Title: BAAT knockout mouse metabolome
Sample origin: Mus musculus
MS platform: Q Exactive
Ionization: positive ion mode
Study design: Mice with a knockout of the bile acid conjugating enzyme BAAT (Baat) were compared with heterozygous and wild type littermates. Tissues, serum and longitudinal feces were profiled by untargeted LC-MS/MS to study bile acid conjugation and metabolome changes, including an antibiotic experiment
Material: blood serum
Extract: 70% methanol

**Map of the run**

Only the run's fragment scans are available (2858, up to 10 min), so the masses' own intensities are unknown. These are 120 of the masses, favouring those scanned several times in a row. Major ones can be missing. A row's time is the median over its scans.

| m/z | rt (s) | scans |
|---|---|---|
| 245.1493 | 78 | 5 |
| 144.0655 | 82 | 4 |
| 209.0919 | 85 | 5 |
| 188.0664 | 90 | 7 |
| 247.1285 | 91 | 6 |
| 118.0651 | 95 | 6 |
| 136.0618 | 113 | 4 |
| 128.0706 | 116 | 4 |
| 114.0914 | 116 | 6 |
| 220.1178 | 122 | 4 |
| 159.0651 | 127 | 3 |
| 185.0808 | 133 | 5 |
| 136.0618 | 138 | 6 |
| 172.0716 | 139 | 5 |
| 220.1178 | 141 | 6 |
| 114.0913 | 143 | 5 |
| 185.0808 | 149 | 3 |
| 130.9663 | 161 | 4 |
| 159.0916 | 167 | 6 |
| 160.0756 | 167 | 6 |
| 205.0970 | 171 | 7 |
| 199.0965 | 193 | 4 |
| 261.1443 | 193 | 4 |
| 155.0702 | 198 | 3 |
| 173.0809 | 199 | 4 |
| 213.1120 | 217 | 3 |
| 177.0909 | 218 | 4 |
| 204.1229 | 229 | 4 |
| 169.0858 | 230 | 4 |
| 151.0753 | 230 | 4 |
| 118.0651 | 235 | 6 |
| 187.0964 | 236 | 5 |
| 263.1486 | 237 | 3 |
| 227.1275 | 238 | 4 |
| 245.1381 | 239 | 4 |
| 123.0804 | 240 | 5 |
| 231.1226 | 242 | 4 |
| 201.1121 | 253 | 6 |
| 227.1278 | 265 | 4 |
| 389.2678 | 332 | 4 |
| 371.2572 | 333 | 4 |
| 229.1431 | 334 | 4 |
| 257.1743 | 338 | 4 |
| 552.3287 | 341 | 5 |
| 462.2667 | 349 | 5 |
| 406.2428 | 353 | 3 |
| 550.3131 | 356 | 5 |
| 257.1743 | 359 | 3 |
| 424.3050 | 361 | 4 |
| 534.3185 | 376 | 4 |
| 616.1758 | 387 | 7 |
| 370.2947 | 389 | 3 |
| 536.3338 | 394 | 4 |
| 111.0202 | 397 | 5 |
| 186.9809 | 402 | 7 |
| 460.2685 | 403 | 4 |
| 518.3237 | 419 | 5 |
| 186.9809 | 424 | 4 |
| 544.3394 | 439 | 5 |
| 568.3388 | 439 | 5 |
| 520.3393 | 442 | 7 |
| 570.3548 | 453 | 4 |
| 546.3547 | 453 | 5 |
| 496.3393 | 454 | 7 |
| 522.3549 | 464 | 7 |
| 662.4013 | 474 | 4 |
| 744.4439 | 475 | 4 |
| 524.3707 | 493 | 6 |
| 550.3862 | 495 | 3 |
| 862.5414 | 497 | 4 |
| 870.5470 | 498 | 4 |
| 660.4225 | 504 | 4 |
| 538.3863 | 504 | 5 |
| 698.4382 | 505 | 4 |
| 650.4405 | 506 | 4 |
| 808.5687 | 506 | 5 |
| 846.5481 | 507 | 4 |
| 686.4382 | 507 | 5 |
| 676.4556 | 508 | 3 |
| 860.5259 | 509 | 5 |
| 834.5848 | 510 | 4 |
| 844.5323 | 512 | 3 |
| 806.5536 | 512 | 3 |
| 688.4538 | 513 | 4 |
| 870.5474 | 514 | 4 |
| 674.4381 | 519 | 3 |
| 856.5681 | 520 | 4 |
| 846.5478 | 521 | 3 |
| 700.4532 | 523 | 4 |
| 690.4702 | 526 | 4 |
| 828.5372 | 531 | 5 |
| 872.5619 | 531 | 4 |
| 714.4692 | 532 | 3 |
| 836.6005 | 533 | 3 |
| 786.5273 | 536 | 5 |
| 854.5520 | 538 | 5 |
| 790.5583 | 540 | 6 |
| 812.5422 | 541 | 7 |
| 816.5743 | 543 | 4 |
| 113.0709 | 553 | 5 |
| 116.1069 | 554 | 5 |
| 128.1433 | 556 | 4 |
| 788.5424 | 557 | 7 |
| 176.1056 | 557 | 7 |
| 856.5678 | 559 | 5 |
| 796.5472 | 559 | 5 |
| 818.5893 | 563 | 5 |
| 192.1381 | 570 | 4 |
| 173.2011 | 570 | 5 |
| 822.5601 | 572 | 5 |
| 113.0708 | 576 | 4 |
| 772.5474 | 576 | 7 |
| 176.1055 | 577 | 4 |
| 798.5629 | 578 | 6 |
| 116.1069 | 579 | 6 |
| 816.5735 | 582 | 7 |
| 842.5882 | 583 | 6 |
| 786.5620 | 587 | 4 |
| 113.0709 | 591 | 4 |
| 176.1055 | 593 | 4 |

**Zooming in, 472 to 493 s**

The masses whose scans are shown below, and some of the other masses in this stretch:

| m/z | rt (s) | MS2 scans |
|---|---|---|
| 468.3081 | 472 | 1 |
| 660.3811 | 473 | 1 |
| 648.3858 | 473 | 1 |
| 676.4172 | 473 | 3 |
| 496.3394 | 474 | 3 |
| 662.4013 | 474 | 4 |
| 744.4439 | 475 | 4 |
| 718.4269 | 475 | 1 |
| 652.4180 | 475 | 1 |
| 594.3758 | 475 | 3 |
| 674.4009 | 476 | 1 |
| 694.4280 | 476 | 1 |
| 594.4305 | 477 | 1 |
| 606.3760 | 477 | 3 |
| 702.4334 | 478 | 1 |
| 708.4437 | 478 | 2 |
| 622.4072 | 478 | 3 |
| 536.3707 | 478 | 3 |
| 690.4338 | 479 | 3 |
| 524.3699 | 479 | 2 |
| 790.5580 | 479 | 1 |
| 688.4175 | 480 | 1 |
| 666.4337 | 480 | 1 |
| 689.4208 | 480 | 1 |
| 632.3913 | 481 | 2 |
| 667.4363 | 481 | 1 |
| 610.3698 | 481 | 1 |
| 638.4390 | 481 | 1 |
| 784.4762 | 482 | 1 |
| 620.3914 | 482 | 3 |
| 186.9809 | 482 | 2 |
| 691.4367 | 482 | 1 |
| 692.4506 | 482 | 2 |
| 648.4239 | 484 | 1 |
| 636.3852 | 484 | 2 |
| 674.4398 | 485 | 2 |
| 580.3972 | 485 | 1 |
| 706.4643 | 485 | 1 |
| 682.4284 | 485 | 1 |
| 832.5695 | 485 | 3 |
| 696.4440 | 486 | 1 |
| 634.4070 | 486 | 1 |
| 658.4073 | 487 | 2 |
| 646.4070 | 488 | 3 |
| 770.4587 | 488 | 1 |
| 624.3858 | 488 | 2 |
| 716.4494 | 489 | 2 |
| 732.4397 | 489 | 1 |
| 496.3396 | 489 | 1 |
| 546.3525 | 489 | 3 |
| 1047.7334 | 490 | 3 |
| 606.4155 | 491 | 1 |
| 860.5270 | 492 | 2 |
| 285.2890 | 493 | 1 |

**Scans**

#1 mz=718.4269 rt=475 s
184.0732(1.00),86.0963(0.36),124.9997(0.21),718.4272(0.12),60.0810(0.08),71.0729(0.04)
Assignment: Probably PC 28:4;O3, C36H64NO11P, as [M+H]+.
Peak assignments: m/z 60.0810 C3H10N+; m/z 86.0963 C5H12N+; m/z 124.9997 C2H6O4P+; m/z 184.0732 C5H15NO4P+; m/z 718.4272 precursor

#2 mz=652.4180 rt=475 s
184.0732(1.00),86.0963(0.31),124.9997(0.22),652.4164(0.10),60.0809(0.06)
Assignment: Composition C32H63NO10P+; not identified further. Class: Glycerophospholipids.
Peak assignments: m/z 60.0809 C3H10N+; m/z 86.0963 C5H12N+; m/z 124.9997 C2H6O4P+; m/z 184.0732 C5H15NO4P+; m/z 652.4164 precursor

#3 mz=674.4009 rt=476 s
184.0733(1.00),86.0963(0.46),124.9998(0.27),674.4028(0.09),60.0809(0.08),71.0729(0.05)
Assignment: Composition C32H62NNaO10P+; not identified further. Class: Glycerophospholipids. This ion alone may not settle the call.
Peak assignments: m/z 60.0809 C3H10N+; m/z 86.0963 C5H12N+; m/z 674.4028 precursor

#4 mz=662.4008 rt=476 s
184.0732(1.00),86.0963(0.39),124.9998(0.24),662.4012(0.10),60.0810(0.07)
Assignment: Best ion formula, uncertain: C33H61NO10P+.
Peak assignments: m/z 60.0810 C3H10N+; m/z 86.0963 C5H12N+; m/z 124.9998 C2H6O4P+; m/z 184.0732 C5H15NO4P+; m/z 662.4012 precursor

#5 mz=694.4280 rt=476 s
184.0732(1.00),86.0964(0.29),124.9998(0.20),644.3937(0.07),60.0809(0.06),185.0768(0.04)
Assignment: Formula candidates: C34H65NO11P+, score 0.70; C39H61NNaO8+, score 0.24. Top candidate: [M+H]+ of C34H64NO11P. Under C34H65NO11P+: fragment formulas: 644.3937 C33H59NO9P+, 184.0732 C5H15NO4P+, 124.9998 C2H6O4P+, 86.0964 C5H12N+, 60.0809 C3H10N+.

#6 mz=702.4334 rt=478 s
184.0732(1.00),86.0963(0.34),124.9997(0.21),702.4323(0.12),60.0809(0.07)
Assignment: Probably PC 28:4;O2, C36H64NO10P, as [M+H]+.
Peak assignments: m/z 60.0809 C3H10N+; m/z 86.0963 C5H12N+; m/z 124.9997 C2H6O4P+; m/z 184.0732 C5H15NO4P+; m/z 702.4323 precursor

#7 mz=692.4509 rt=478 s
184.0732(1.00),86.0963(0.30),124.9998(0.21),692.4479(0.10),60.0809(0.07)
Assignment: Best ion formula, uncertain: C35H67NO10P+.
Peak assignments: m/z 60.0809 C3H10N+; m/z 86.0963 C5H12N+; m/z 124.9998 C2H6O4P+; m/z 184.0732 C5H15NO4P+; m/z 692.4479 precursor

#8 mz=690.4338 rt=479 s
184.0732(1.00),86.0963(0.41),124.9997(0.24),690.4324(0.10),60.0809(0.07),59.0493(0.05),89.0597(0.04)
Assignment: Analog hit: PC 28:3;O3 | [M+H]+ | delta -30.0106 | -CH2O. (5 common, 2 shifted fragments) So [M+H]+ of C35H64NO10P. Treat the relationship as a lead only.
Peak assignments: m/z 59.0493 C3H7O+; m/z 86.0963 C5H12N+; m/z 124.9997 C2H6O4P+; m/z 184.0732 C5H15NO4P+; m/z 690.4324 precursor

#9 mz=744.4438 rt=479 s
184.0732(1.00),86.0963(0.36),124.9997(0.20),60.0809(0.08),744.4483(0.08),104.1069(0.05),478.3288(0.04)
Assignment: By mass alone: 86.0963 C5H12N+, 60.0809 C3H10N+. Formula candidates: C38H67NO11P+, score 0.45; C43H63NNaO8+, score 0.10.

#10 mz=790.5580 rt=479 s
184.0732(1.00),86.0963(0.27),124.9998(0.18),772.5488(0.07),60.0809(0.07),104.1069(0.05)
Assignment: A weak lead: PC 34:2;O2, C42H80NO10P, [M+H]+.
Peak assignments: m/z 60.0809 C3H10N+; m/z 86.0963 C5H12N+; m/z 104.1069 C5H14NO+; m/z 124.9998 C2H6O4P+; m/z 184.0732 C5H15NO4P+; m/z 772.5488 C42H79NO9P+

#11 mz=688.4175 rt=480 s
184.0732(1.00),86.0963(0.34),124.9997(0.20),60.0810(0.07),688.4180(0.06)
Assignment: Best ion formula, uncertain: C33H64NNaO10P+. Class: Glycerophospholipids.
Peak assignments: m/z 60.0810 C3H10N+; m/z 86.0963 C5H12N+; m/z 688.4180 precursor

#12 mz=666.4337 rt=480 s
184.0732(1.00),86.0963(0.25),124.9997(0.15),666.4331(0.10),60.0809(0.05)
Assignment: A weak lead: PC 25:1;O2, C33H64NO10P, [M+H]+.
Peak assignments: m/z 60.0809 C3H10N+; m/z 86.0963 C5H12N+; m/z 124.9997 C2H6O4P+; m/z 184.0732 C5H15NO4P+; m/z 666.4331 precursor

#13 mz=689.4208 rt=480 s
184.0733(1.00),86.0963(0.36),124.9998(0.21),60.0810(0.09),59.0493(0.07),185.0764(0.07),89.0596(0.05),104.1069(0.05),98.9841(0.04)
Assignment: By mass alone: 89.0596 C4H9O2+, 86.0963 C5H12N+, 60.0810 C3H10N+, 59.0493 C3H7O+.

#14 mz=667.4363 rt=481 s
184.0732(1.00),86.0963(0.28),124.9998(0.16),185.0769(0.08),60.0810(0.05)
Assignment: A weak lead: PC 25:1;O2, C33H64NO10P, [M+H]+. What was isolated is the M+1 isotope of that ion.

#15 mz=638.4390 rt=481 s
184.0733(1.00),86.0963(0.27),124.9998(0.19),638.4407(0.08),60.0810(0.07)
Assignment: Composition C32H65NO9P+; not identified further.
Peak assignments: m/z 60.0810 C3H10N+; m/z 86.0963 C5H12N+; m/z 124.9998 C2H6O4P+; m/z 184.0733 C5H15NO4P+; m/z 638.4407 precursor

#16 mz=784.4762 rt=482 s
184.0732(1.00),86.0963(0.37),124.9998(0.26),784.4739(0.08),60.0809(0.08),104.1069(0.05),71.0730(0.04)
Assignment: By mass alone: 86.0963 C5H12N+, 60.0809 C3H10N+.

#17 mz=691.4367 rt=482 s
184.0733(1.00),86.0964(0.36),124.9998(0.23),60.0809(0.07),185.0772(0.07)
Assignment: By mass alone: 86.0964 C5H12N+, 60.0809 C3H10N+.

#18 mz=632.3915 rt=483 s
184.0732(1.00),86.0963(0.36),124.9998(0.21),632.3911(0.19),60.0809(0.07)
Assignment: Composition C32H59NO9P+; not identified further. Class: Glycerophospholipids.
Peak assignments: m/z 60.0809 C3H10N+; m/z 86.0963 C5H12N+; m/z 124.9998 C2H6O4P+; m/z 184.0732 C5H15NO4P+; m/z 632.3911 precursor
Candidates for C32H59NO9P [M+H]+, with the chance of each: 0.21 CCCCCCCCCCCCCCCC(=O)OCC(COP(=O)(O)OCC[N+](C)(C)C)OC(=O)CCCc1ccco1; 0.79 something else

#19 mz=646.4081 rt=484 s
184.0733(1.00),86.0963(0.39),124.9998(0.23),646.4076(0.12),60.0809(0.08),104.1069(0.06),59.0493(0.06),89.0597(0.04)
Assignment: Best ion formula, uncertain: C33H61NO9P+.
Peak assignments: m/z 59.0493 C3H7O+; m/z 60.0809 C3H10N+; m/z 86.0963 C5H12N+; m/z 104.1069 C5H14NO+; m/z 124.9998 C2H6O4P+; m/z 184.0733 C5H15NO4P+; m/z 646.4076 precursor

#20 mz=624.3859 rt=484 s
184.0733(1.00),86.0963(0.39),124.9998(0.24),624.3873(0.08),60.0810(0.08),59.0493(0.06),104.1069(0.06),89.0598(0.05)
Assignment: A weak lead: PC 22:1;O2, C30H58NO10P, [M+H]+.
Peak assignments: m/z 59.0493 C3H7O+; m/z 60.0810 C3H10N+; m/z 86.0963 C5H12N+; m/z 89.0598 C4H9O2+; m/z 104.1069 C5H14NO+; m/z 124.9998 C2H6O4P+; m/z 184.0733 C5H15NO4P+; m/z 624.3873 precursor

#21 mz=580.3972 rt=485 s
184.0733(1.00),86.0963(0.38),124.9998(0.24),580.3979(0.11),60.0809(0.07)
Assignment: Composition C29H59NO8P+; not identified further. Class: Glycerophospholipids.
Peak assignments: m/z 60.0809 C3H10N+; m/z 86.0963 C5H12N+; m/z 124.9998 C2H6O4P+; m/z 184.0733 C5H15NO4P+; m/z 580.3979 precursor

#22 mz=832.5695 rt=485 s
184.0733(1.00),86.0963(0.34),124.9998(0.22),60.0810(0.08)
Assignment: Best ion formula, uncertain: C44H83NO11P+. Class: Glycerophospholipids.
Peak assignments: m/z 60.0810 C3H10N+; m/z 86.0963 C5H12N+; m/z 124.9998 C2H6O4P+; m/z 184.0733 C5H15NO4P+

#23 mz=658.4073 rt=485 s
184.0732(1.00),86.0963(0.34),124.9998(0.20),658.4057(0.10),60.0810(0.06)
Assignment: Formula candidates: C34H61NO9P+, score 0.60. Under C34H61NO9P+: fragments: 184.0732 C5H15NO4P+, 124.9998 C2H6O4P+, 86.0963 C5H12N+, 60.0810 C3H10N+.

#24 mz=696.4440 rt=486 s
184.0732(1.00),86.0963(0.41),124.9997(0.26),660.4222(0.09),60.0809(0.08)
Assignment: Formula candidates: C34H67NO11P+, score 0.78; C39H63NNaO8+, score 0.16. Under C34H67NO11P+: assigned ions: 660.4222 C34H63NO9P+, 184.0732 C5H15NO4P+, 124.9997 C2H6O4P+, 86.0963 C5H12N+, 60.0809 C3H10N+.

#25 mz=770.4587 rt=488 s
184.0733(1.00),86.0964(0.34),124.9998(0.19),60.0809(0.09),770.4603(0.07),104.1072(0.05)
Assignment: By mass alone: 86.0964 C5H12N+, 60.0809 C3H10N+.

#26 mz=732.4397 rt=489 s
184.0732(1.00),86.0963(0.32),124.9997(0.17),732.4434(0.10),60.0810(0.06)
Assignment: Best ion formula, uncertain: C37H67NO11P+.
Peak assignments: m/z 60.0810 C3H10N+; m/z 86.0963 C5H12N+; m/z 124.9997 C2H6O4P+; m/z 184.0732 C5H15NO4P+; m/z 732.4434 precursor

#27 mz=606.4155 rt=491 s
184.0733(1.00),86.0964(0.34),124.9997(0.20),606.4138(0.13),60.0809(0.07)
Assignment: Likely formula C31H60NO8P ([M+H]+, ion C31H61NO8P+). Class: Glycerophospholipids.
Peak assignments: m/z 60.0809 C3H10N+; m/z 86.0964 C5H12N+; m/z 124.9997 C2H6O4P+; m/z 184.0733 C5H15NO4P+; m/z 606.4138 precursor

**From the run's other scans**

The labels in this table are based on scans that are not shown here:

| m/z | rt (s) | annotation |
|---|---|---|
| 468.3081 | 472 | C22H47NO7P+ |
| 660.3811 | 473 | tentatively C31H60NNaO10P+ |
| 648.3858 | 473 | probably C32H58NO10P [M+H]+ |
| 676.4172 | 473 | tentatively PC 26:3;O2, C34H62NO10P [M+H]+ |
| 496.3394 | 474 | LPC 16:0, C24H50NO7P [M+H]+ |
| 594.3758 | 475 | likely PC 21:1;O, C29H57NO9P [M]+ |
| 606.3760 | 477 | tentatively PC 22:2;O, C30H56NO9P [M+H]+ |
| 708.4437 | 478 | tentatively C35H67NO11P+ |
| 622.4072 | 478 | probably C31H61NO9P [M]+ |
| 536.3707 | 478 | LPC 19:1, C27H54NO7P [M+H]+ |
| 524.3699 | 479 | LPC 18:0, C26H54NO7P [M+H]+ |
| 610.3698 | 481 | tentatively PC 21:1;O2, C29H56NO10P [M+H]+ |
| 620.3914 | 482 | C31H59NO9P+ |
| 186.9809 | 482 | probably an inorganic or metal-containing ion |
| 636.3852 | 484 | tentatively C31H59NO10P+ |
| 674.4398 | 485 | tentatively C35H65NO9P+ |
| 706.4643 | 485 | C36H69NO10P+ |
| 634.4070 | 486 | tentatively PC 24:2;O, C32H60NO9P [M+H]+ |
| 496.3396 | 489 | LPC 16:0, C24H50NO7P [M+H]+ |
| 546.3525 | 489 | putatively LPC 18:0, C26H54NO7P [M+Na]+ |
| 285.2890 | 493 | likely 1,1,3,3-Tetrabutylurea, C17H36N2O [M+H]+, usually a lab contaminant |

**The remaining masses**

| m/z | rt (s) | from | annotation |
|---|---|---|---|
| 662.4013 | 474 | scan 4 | tentatively C33H61NO10P+ |
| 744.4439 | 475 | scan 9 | unlabelled |
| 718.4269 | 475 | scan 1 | likely PC 28:4;O3, C36H64NO11P [M+H]+ |
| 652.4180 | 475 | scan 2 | C32H63NO10P+ |
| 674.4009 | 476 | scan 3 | probably C32H62NNaO10P+ |
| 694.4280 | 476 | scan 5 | unlabelled |
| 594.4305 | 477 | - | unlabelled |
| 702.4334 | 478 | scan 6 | likely PC 28:4;O2, C36H64NO10P [M+H]+ |
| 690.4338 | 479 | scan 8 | probably C35H64NO10P [M+H]+ |
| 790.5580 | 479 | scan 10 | tentatively PC 34:2;O2, C42H80NO10P [M+H]+ |
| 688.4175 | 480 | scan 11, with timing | probably [M+Na]+ of the molecule that gives 666.4337 (tentatively PC 25:1;O2) |
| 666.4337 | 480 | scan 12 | tentatively PC 25:1;O2, C33H64NO10P [M+H]+ |
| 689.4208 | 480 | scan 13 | unlabelled |
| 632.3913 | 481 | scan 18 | C32H59NO9P+ |
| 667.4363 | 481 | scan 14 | perhaps an isotope peak of C33H65NO10P+ |
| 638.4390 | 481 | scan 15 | C32H65NO9P+ |
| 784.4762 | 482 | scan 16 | unlabelled |
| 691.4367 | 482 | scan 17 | unlabelled |
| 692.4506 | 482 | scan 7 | tentatively C35H67NO10P+ |
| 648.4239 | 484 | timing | probably [M+H-H2O]+ of the molecule that gives 666.4337 (tentatively PC 25:1;O2) |
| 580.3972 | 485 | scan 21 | C29H59NO8P+ |
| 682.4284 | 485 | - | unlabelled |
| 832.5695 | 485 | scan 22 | tentatively C44H83NO11P+ |
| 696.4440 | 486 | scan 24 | unlabelled |
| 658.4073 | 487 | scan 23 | unlabelled |
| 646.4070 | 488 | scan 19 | tentatively C33H61NO9P+ |
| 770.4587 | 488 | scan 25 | unlabelled |
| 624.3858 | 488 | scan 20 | tentatively PC 22:1;O2, C30H58NO10P [M+H]+ |
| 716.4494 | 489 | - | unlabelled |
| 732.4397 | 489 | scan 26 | tentatively C37H67NO11P+ |
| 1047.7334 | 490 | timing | probably [2M+H]+ of the molecule that gives 546.3525 (putatively LPC 18:0) |
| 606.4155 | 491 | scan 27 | probably C31H60NO8P [M+H]+ |
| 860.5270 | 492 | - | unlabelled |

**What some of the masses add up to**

- At 480 s, 3 masses probably come from one molecule, tentatively PC 25:1;O2 (C33H64NO10P): 666.4337 [M+H]+, 688.4175 [M+Na]+ and 648.4239 [M+H-H2O]+.
- At 489 s, 2 masses probably come from one molecule, putatively LPC 18:0 (C26H54NO7P): 546.3525 [M+Na]+ and 1047.7334 [2M+H]+.